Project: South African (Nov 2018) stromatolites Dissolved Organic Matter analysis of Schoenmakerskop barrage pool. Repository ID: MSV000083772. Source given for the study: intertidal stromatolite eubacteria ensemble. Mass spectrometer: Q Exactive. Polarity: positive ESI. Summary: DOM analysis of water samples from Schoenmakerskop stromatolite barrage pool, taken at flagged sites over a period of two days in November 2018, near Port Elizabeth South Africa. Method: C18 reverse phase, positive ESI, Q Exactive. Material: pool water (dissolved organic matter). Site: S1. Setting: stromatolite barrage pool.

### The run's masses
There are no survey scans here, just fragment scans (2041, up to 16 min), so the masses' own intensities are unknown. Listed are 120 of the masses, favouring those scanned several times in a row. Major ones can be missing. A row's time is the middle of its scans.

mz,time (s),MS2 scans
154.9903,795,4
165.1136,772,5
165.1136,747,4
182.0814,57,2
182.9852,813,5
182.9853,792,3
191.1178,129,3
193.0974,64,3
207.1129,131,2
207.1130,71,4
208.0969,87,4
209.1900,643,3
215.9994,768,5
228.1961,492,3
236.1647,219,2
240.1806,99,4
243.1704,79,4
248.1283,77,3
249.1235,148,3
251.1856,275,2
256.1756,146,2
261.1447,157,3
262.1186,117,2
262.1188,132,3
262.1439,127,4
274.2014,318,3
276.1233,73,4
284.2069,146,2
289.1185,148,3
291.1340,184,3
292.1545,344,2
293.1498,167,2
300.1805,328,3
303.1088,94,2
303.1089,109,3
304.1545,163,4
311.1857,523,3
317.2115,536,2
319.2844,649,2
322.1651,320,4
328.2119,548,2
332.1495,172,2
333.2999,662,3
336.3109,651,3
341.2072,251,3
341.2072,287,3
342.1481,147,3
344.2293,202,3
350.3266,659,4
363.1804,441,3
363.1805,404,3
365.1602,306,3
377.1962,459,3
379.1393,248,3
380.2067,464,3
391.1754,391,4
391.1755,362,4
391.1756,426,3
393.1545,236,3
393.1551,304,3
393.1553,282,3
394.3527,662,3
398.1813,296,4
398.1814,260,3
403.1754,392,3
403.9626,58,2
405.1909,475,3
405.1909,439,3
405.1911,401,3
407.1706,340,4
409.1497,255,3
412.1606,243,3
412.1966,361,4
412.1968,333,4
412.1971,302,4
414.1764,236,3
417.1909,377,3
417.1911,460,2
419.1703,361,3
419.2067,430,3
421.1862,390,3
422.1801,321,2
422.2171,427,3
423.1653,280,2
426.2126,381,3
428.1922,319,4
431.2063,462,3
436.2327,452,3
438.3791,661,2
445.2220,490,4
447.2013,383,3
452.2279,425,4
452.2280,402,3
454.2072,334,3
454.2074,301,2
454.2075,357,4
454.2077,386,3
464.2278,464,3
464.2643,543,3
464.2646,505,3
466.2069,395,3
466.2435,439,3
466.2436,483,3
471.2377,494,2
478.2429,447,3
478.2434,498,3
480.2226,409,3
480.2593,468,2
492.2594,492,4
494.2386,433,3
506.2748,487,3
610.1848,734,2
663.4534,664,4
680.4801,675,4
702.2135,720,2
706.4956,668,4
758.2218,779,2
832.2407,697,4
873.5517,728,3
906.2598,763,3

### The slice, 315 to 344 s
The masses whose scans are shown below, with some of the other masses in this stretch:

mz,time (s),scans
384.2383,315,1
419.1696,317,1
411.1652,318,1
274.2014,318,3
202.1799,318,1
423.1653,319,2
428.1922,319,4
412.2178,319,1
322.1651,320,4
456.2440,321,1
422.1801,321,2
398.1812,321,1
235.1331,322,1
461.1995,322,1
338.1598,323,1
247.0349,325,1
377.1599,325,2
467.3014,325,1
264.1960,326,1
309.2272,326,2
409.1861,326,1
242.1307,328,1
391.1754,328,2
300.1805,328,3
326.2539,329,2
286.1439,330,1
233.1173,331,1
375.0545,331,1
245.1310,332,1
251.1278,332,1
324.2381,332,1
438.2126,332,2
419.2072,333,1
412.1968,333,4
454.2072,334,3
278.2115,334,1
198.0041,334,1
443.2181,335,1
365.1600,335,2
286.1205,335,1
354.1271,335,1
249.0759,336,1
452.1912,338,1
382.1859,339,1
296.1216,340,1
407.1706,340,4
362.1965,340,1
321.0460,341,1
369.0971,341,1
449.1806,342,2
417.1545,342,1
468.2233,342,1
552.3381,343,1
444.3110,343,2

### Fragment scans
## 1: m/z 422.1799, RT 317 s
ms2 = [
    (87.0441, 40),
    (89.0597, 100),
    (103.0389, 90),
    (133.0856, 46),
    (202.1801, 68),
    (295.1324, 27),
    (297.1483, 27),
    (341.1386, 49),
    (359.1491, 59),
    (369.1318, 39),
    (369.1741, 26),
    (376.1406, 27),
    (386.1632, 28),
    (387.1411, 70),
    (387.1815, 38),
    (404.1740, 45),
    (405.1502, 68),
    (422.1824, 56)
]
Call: Fragments with one fitting formula: 133.0856 C6H13O3+, 103.0389 C4H7O3+, 89.0597 C4H9O2+, 87.0441 C4H7O2+. Often a marker: 133.0856 (polyethylene glycol unit), 89.0597 (polyethylene glycol unit); isomers are possible. No formula scored well. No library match.

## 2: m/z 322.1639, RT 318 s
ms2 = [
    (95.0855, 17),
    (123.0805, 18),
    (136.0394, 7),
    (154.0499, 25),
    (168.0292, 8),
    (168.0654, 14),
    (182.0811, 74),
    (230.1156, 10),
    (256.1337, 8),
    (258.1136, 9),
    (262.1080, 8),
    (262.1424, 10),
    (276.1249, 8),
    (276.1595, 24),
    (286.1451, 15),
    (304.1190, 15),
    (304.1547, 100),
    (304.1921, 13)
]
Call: Mass differences fit C2H4O2 to 262.1424. Fragments with one fitting formula: 168.0654 C8H10NO3+, 154.0499 C7H8NO3+, 123.0805 C8H11O+, 95.0855 C7H11+. No formula scored well. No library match.

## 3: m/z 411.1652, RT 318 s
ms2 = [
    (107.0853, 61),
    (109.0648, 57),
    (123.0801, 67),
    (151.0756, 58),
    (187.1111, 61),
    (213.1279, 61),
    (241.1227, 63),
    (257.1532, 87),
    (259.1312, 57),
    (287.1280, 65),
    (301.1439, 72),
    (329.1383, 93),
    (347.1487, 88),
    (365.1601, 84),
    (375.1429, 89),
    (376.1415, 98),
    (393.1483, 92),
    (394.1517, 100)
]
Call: The ion is C20H27O9+.
Annotated peaks:
107.0853 C8H11+
109.0648 C7H9O+
123.0801 C8H11O+
151.0756 C9H11O2+
187.1111 C13H15O+
213.1279 C15H17O+
241.1227 C16H17O2+
257.1532 C17H21O2+
287.1280 C17H19O4+
301.1439 C18H21O4+
329.1383 C19H21O5+
347.1487 C19H23O6+ loss of CH2O2 + H2O
365.1601 C19H25O7+ loss of CH2O2
375.1429 C20H23O7+ loss of 2 H2O

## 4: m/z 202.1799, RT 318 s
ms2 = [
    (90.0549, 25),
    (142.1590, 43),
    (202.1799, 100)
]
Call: Ion C11H24NO2+, likely [M+H]+ of C11H23NO2; structure open.
Annotated peaks:
90.0549 C3H8NO2+
142.1590 C9H20N+ loss of C2H4O2
202.1799 precursor

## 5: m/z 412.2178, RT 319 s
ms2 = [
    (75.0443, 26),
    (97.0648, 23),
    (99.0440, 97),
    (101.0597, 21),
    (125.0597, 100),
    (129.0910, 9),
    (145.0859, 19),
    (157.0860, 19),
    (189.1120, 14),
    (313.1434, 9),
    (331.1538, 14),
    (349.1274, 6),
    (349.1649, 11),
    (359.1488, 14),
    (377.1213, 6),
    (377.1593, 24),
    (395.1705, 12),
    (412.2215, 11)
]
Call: Tentative formulas, best first: C17H34NO10+ 0.54. The first would be C17H30O10 as [M+NH4]+. Under C17H34NO10+: assigned product ions: 189.1120 C9H17O4+, 157.0860 C8H13O3+, 145.0859 C7H13O3+, 129.0910 C7H13O2+, 125.0597 C7H9O2+, 101.0597 C5H9O2+, 99.0440 C5H7O2+, 97.0648 C6H9O+, 75.0443 C3H7O2+. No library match.

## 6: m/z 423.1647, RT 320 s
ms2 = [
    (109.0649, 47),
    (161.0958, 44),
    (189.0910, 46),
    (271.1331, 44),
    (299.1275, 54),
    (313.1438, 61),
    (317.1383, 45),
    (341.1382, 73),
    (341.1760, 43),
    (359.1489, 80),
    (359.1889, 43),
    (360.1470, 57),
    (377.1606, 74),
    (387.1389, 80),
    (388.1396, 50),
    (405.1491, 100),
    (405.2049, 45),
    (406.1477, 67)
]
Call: Ion C21H27O9+, likely [M+H]+ of C21H26O9; structure open. Likely class: Prenol lipids.
Annotated peaks:
109.0649 C7H9O+
161.0958 C11H13O+
189.0910 C12H13O2+
271.1331 C17H19O3+
299.1275 C18H19O4+
313.1438 C19H21O4+
317.1383 C18H21O5+
341.1382 C20H21O5+
359.1489 C20H23O6+ loss of CH2O2 + H2O

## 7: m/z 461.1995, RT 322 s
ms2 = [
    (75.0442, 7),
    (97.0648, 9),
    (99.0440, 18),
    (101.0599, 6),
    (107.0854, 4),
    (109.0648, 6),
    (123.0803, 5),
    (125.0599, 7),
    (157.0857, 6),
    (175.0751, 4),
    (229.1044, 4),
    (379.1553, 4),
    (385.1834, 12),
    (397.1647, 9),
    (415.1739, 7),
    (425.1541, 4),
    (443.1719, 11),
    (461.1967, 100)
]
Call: Ion C19H34NaO11+, likely [M+Na]+ of C19H34O11; structure open. Another ion of the same compound would help confirm this.
Annotated peaks:
75.0442 C3H7O2+
97.0648 C6H9O+
99.0440 C5H7O2+
101.0599 C5H9O2+
107.0854 C8H11+
109.0648 C7H9O+
123.0803 C8H11O+
125.0599 C7H9O2+
157.0857 C8H13O3+
175.0751 C11H11O2+
229.1044 C9H18NaO5+
385.1834 C17H30NaO8+ loss of C2H4O3
461.1967 precursor

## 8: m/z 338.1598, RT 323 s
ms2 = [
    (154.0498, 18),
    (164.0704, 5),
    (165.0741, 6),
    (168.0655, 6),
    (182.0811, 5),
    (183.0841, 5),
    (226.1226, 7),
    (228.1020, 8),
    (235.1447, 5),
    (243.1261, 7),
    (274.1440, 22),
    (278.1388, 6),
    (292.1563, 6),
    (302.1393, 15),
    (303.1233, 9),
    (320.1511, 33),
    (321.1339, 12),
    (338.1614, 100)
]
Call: Ion C17H24NO6+, likely [M+H]+ of C17H23NO6; structure open.
Annotated peaks:
154.0498 C7H8NO3+
164.0704 C9H10NO2+
168.0655 C8H10NO3+
182.0811 C9H12NO3+
226.1226 C15H16NO+
228.1020 C14H14NO2+
243.1261 C15H17NO2+•
274.1440 C16H20NO3+ loss of CH2O2 + H2O
278.1388 C15H20NO4+ loss of C2H4O2
302.1393 C17H20NO4+ loss of 2 H2O
303.1233 C17H19O5+ loss of H2O + NH3
321.1339 C17H21O6+ loss of NH3
338.1614 precursor

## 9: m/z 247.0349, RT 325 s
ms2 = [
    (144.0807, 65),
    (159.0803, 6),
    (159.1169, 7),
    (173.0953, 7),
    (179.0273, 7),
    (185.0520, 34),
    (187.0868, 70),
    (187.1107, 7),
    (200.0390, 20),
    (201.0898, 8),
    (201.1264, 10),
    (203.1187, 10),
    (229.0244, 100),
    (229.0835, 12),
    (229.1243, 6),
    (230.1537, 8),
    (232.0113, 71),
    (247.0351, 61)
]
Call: [M+H]+ of C9H8F2N2O2S, probably 6-(difluoromethoxy)-2-methylsulfinyl-1H-benzimidazole, CS(=O)c1nc2ccc(OC(F)F)cc2[nH]1.
Annotated peaks:
179.0273 C8H7N2OS+ (piece *c1ccc2nc(S(C)=O)[nH]c2c1)
185.0520 C8H7F2N2O+ (piece *c1nc2ccc(OC(F)F)cc2[nH]1)
200.0390 C8H6F2N2O2+•
229.0244 C9H7F2N2OS+ loss of H2O
232.0113 C8H6F2N2O2S+•
247.0351 precursor
Structure candidates for C9H8F2N2O2S [M+H]+, most likely first:
6-(difluoromethoxy)-2-methylsulfinyl-1H-benzimidazole, CS(=O)c1nc2ccc(OC(F)F)cc2[nH]1, p=71%
none of these, p=29%

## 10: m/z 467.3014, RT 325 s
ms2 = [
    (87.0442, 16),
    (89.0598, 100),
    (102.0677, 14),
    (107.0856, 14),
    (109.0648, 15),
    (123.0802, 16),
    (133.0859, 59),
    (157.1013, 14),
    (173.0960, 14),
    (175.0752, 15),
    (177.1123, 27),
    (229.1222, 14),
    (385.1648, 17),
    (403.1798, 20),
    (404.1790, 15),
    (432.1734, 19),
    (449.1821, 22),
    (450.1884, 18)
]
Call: Fragments with one fitting formula: 157.1013 C12H13+, 133.0859 C6H13O3+, 123.0802 C8H11O+, 109.0648 C7H9O+, 107.0856 C8H11+, 89.0598 C4H9O2+, 87.0442 C4H7O2+. Often a marker: 133.0859 (polyethylene glycol unit), 89.0598 (polyethylene glycol unit); isomers are possible. Tentative formulas, best first: C26H43O7+ 0.22. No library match.

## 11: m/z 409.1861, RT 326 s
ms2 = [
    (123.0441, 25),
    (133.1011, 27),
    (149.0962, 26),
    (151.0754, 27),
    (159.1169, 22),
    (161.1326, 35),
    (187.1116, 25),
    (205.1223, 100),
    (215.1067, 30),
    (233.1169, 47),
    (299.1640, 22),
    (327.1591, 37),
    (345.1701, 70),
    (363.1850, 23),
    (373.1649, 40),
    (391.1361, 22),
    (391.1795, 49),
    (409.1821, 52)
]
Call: Mass differences fit 2 H2O to 373.1649, CH2O2 + H2O to 345.1701. Fragments with one fitting formula: 161.1326 C12H17+, 159.1169 C12H15+, 151.0754 C9H11O2+, 149.0962 C10H13O+, 133.1011 C10H13+, 123.0441 C7H7O2+. No formula scored well. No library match.

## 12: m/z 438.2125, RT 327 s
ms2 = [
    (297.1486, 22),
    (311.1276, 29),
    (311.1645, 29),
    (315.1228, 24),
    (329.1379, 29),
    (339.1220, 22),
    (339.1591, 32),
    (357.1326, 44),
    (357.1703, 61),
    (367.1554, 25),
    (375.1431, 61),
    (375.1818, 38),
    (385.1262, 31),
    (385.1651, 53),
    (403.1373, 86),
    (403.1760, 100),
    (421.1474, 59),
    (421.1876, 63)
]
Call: Ion C22H32NO8+, likely [M+NH4]+ of C22H28O8; structure open.
Annotated peaks:
297.1486 C19H21O3+
311.1276 C19H19O4+
311.1645 C20H23O3+
329.1379 C19H21O5+
339.1220 C20H19O5+
339.1591 C21H23O4+
357.1326 C20H21O6+
357.1703 C21H25O5+
375.1431 C20H23O7+
385.1651 C22H25O6+ loss of 2 H2O + NH3
403.1760 C22H27O7+ loss of H2O + NH3

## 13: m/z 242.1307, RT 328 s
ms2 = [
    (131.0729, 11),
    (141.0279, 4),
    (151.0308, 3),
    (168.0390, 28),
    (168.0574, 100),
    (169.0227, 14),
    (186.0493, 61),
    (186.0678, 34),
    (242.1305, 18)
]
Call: Tentatively threo-Dihydrobupropion, CC(NC(C)(C)C)C(O)c1cccc(Cl)c1 (C13H20ClNO, [M+H]+).
Annotated peaks:
168.0574 C9H11ClN+ loss of C4H10O
186.0678 C9H13ClNO+ loss of C4H8
242.1305 precursor
Structure candidates for C13H20ClNO [M+H]+, most likely first:
threo-Dihydrobupropion, CC(NC(C)(C)C)C(O)c1cccc(Cl)c1, p=69%
none of these, p=31%

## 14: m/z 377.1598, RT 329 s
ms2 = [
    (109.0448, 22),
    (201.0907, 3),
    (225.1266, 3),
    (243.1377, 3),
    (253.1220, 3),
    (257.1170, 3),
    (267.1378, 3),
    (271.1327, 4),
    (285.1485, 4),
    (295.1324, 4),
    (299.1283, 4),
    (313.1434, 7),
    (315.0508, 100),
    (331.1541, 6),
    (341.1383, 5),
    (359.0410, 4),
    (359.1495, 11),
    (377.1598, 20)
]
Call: Ion C20H25O7+, likely [M+H]+ of C20H24O7; structure open. Some main peaks are unassigned, so the spectrum may be mixed.

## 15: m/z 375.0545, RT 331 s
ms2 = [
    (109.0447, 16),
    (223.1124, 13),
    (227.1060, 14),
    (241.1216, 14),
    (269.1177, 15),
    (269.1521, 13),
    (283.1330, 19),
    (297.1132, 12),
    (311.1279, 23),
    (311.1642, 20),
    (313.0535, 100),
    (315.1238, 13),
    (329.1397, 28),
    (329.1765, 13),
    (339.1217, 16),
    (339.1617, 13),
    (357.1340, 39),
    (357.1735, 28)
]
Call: Ion formula probably C18H13ClFN2O4+. Some main peaks are unassigned, so the spectrum may be mixed.

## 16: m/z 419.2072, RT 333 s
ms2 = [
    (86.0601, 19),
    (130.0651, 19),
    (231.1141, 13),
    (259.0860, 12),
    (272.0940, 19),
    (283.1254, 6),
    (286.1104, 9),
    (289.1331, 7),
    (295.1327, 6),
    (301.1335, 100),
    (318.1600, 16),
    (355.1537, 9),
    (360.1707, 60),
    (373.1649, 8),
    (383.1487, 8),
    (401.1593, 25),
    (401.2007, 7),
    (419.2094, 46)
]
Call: Reads as metal adduct ion.

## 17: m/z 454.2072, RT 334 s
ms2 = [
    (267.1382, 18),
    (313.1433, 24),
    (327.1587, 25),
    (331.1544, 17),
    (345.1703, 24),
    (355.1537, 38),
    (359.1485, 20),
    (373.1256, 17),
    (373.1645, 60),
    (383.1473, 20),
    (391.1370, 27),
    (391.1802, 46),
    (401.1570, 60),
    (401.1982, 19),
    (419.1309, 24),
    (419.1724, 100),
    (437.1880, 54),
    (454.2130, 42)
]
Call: The ion is C22H32NO9+. A better scan would help confirm this.

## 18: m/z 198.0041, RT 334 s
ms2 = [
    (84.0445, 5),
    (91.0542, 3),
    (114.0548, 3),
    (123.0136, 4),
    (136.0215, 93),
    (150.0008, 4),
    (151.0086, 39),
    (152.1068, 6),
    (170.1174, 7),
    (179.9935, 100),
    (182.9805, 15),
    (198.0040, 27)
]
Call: Ion C8H8NOS2+, likely [M+H]+ of C8H7NOS2; structure open. Likely class: Benzothiazoles.
Annotated peaks:
84.0445 C4H6NO+
136.0215 C7H6NS+ loss of CH2OS
150.0008 C7H4NOS+ loss of CH4S
151.0086 C7H5NOS+•
179.9935 C8H6NS2+ loss of H2O
182.9805 C7H5NOS2+•
198.0040 precursor
Structure candidates for C8H7NOS2 [M+H]+, most likely first:
2-methylsulfinyl-1,3-benzothiazole, CS(=O)c1nc2ccccc2s1 (in silico), p=21%
none of these, p=79%

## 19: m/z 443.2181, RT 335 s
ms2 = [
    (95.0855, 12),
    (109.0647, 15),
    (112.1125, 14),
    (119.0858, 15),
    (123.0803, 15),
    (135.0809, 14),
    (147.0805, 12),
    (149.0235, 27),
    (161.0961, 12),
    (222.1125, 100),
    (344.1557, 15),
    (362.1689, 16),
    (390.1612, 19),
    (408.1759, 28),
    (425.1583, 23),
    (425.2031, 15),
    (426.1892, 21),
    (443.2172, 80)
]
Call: Ion formula probably C24H31N2O6+. This spectrum alone may not be enough to confirm it.
Annotated peaks:
95.0855 C7H11+
109.0647 C7H9O+
112.1125 C7H14N+
119.0858 C9H11+
123.0803 C8H11O+
135.0809 C9H11O+
147.0805 C10H11O+
149.0235 C8H5O3+
161.0961 C11H13O+
222.1125 C12H16NO3+
443.2172 precursor

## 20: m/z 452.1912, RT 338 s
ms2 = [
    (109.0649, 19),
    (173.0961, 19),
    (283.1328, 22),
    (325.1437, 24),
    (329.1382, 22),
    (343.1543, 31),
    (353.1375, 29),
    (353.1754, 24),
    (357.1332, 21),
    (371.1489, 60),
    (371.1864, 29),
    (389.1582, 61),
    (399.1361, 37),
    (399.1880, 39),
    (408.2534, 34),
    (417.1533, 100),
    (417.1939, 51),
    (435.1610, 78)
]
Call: Ion formula probably C22H30NO9+. Another ion of the same compound would help confirm this.
Annotated peaks:
109.0649 C7H9O+
173.0961 C12H13O+
283.1328 C18H19O3+
325.1437 C20H21O4+
329.1382 C19H21O5+
343.1543 C20H23O5+
353.1375 C21H21O5+
357.1332 C20H21O6+
371.1489 C21H23O6+
399.1880 C19H29NO8+•
417.1533 C22H25O8+ loss of H2O + NH3

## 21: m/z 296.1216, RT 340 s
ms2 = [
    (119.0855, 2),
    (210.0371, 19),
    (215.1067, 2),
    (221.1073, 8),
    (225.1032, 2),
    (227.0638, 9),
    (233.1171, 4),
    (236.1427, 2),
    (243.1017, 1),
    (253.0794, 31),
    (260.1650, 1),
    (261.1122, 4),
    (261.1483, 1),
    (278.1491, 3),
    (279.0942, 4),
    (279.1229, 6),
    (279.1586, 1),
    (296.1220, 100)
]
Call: [M+H]+ of C17H17N3S, probably c1ccc2c(c1)N=C(N1CCNCC1)c1ccccc1S2.
Annotated peaks:
119.0855 C9H11+
210.0371 C13H8NS+ (piece *C1=Nc2ccccc2Sc2ccccc21)
221.1073 C15H13N2+ loss of C2H5NS
227.0638 C13H11N2S+ loss of C4H7N
236.1427 C17H18N+ loss of N2S
253.0794 C15H13N2S+ loss of C2H5N
279.0942 C17H15N2S+ loss of NH3
296.1220 precursor
Structure candidates for C17H17N3S [M+H]+, most likely first:
c1ccc2c(c1)N=C(N1CCNCC1)c1ccccc1S2, p=78%
none of these, p=22%

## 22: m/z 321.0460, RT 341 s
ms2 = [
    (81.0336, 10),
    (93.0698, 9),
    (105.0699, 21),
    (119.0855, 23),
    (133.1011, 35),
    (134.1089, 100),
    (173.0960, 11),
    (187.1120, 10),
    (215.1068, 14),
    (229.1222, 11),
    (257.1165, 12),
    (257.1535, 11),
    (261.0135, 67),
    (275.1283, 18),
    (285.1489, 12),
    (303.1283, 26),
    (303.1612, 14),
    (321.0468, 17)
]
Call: Tentative formulas, best first: C15H14ClN2O2S+ 0.86. The first would be C15H13ClN2O2S as [M+H]+. Under C15H14ClN2O2S+: assigned ions: 261.0135 C14H10ClOS+, 173.0960 C12H13O+, 119.0855 C9H11+, 105.0699 C8H9+, 93.0698 C7H9+, 81.0336 C5H5O+. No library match.

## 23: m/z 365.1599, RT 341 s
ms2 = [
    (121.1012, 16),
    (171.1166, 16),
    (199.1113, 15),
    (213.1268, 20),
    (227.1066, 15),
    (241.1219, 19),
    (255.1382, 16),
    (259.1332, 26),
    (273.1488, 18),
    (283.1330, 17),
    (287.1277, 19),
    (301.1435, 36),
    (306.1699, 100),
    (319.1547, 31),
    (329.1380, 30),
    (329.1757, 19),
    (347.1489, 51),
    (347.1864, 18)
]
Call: Mass differences fit H2O to 347.1489, 2 H2O to 329.1380, CH2O2 to 319.1547, CH2O2 + H2O to 301.1435. Fragments with one fitting formula: 171.1166 C13H15+, 121.1012 C9H13+. No formula scored well. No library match.

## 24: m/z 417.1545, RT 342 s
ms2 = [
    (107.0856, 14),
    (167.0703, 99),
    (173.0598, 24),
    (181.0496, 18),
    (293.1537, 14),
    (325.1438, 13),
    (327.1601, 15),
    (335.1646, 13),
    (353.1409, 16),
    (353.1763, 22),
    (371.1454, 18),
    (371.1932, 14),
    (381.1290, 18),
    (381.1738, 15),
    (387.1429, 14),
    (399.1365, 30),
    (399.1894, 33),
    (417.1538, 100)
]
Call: Ion C22H25O8+, likely [M+H]+ of C22H24O8; structure open.
Annotated peaks:
107.0856 C8H11+
167.0703 C9H11O3+
173.0598 C11H9O2+
181.0496 C9H9O4+
293.1537 C20H21O2+
325.1438 C20H21O4+ loss of C2H4O4
387.1429 C21H23O7+ loss of CH2O
417.1538 precursor

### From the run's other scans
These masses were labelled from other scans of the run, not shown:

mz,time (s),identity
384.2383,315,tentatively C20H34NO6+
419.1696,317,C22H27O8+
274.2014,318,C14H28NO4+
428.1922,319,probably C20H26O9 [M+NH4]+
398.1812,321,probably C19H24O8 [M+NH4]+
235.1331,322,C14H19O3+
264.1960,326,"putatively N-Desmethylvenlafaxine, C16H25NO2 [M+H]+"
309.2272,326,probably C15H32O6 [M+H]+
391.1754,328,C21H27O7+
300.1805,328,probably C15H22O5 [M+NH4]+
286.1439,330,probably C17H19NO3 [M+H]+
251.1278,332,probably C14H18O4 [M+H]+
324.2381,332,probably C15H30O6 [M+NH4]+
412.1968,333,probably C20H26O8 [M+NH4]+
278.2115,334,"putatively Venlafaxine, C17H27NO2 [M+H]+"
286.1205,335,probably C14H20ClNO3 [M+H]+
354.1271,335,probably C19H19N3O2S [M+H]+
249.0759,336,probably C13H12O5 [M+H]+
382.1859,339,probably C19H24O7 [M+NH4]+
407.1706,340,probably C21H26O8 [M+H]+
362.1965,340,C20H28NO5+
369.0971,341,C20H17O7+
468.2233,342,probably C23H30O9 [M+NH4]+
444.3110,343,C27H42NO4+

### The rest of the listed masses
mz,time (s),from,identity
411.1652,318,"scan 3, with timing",probably [M+H]+ of the molecule that gives 428.1922 (C20H26O9)
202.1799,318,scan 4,probably C11H23NO2 [M+H]+
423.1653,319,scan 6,probably C21H26O9 [M+H]+
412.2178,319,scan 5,unknown
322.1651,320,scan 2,unknown
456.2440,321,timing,probably [M+NH4]+ of the molecule that gives 461.1995 (C19H34O11)
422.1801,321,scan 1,unknown
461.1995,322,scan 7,probably C19H34O11 [M+Na]+
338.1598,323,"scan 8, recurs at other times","probably C17H23NO6 [M+H]+ (perhaps background, or a peak's tail)"
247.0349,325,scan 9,"likely 6-(difluoromethoxy)-2-methylsulfinyl-1H-benzimidazole, C9H8F2N2O2S [M+H]+"
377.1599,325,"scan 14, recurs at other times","probably C20H24O7 [M+H]+ (the spectrum may be mixed) (perhaps background, or a peak's tail)"
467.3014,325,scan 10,unknown
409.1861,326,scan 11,unknown
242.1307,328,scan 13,"tentatively threo-Dihydrobupropion, C13H20ClNO [M+H]+"
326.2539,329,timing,probably [M+NH4]+ of the molecule that gives 309.2272 (C15H32O6)
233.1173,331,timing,probably [M+H-H2O]+ of the molecule that gives 251.1278 (C14H18O4)
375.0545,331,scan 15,tentatively C18H13ClFN2O4+ (the spectrum may be mixed)
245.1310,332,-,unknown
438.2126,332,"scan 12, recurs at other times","probably C22H28O8 [M+NH4]+ (perhaps background, or a peak's tail)"
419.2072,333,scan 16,probably a metal adduct ion
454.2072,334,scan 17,probably C22H32NO9+
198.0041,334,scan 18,probably C8H7NOS2 [M+H]+
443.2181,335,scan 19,tentatively C24H31N2O6+
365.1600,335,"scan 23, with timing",probably [M+H]+ of the molecule that gives 382.1859 (C19H24O7)
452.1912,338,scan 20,tentatively C22H30NO9+
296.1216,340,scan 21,"likely c1ccc2c(c1)N=C(N1CCNCC1)c1ccccc1S2, C17H17N3S [M+H]+"
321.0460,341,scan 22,unknown
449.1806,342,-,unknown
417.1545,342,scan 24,probably C22H24O8 [M+H]+
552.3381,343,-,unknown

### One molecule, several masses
- At 319 s, 2 masses probably come from one molecule, C20H26O9: 428.1922 [M+NH4]+ and 411.1652 [M+H]+.
- At 322 s, 2 masses probably come from one molecule, C19H34O11: 461.1995 [M+Na]+ and 456.2440 [M+NH4]+.
- At 326 s, 2 masses probably come from one molecule, C15H32O6: 309.2272 [M+H]+ and 326.2539 [M+NH4]+.
- At 332 s, 2 masses probably come from one molecule, C14H18O4: 251.1278 [M+H]+ and 233.1173 [M+H-H2O]+.
- At 339 s, 2 masses probably come from one molecule, C19H24O7: 382.1859 [M+NH4]+ and 365.1600 [M+H]+.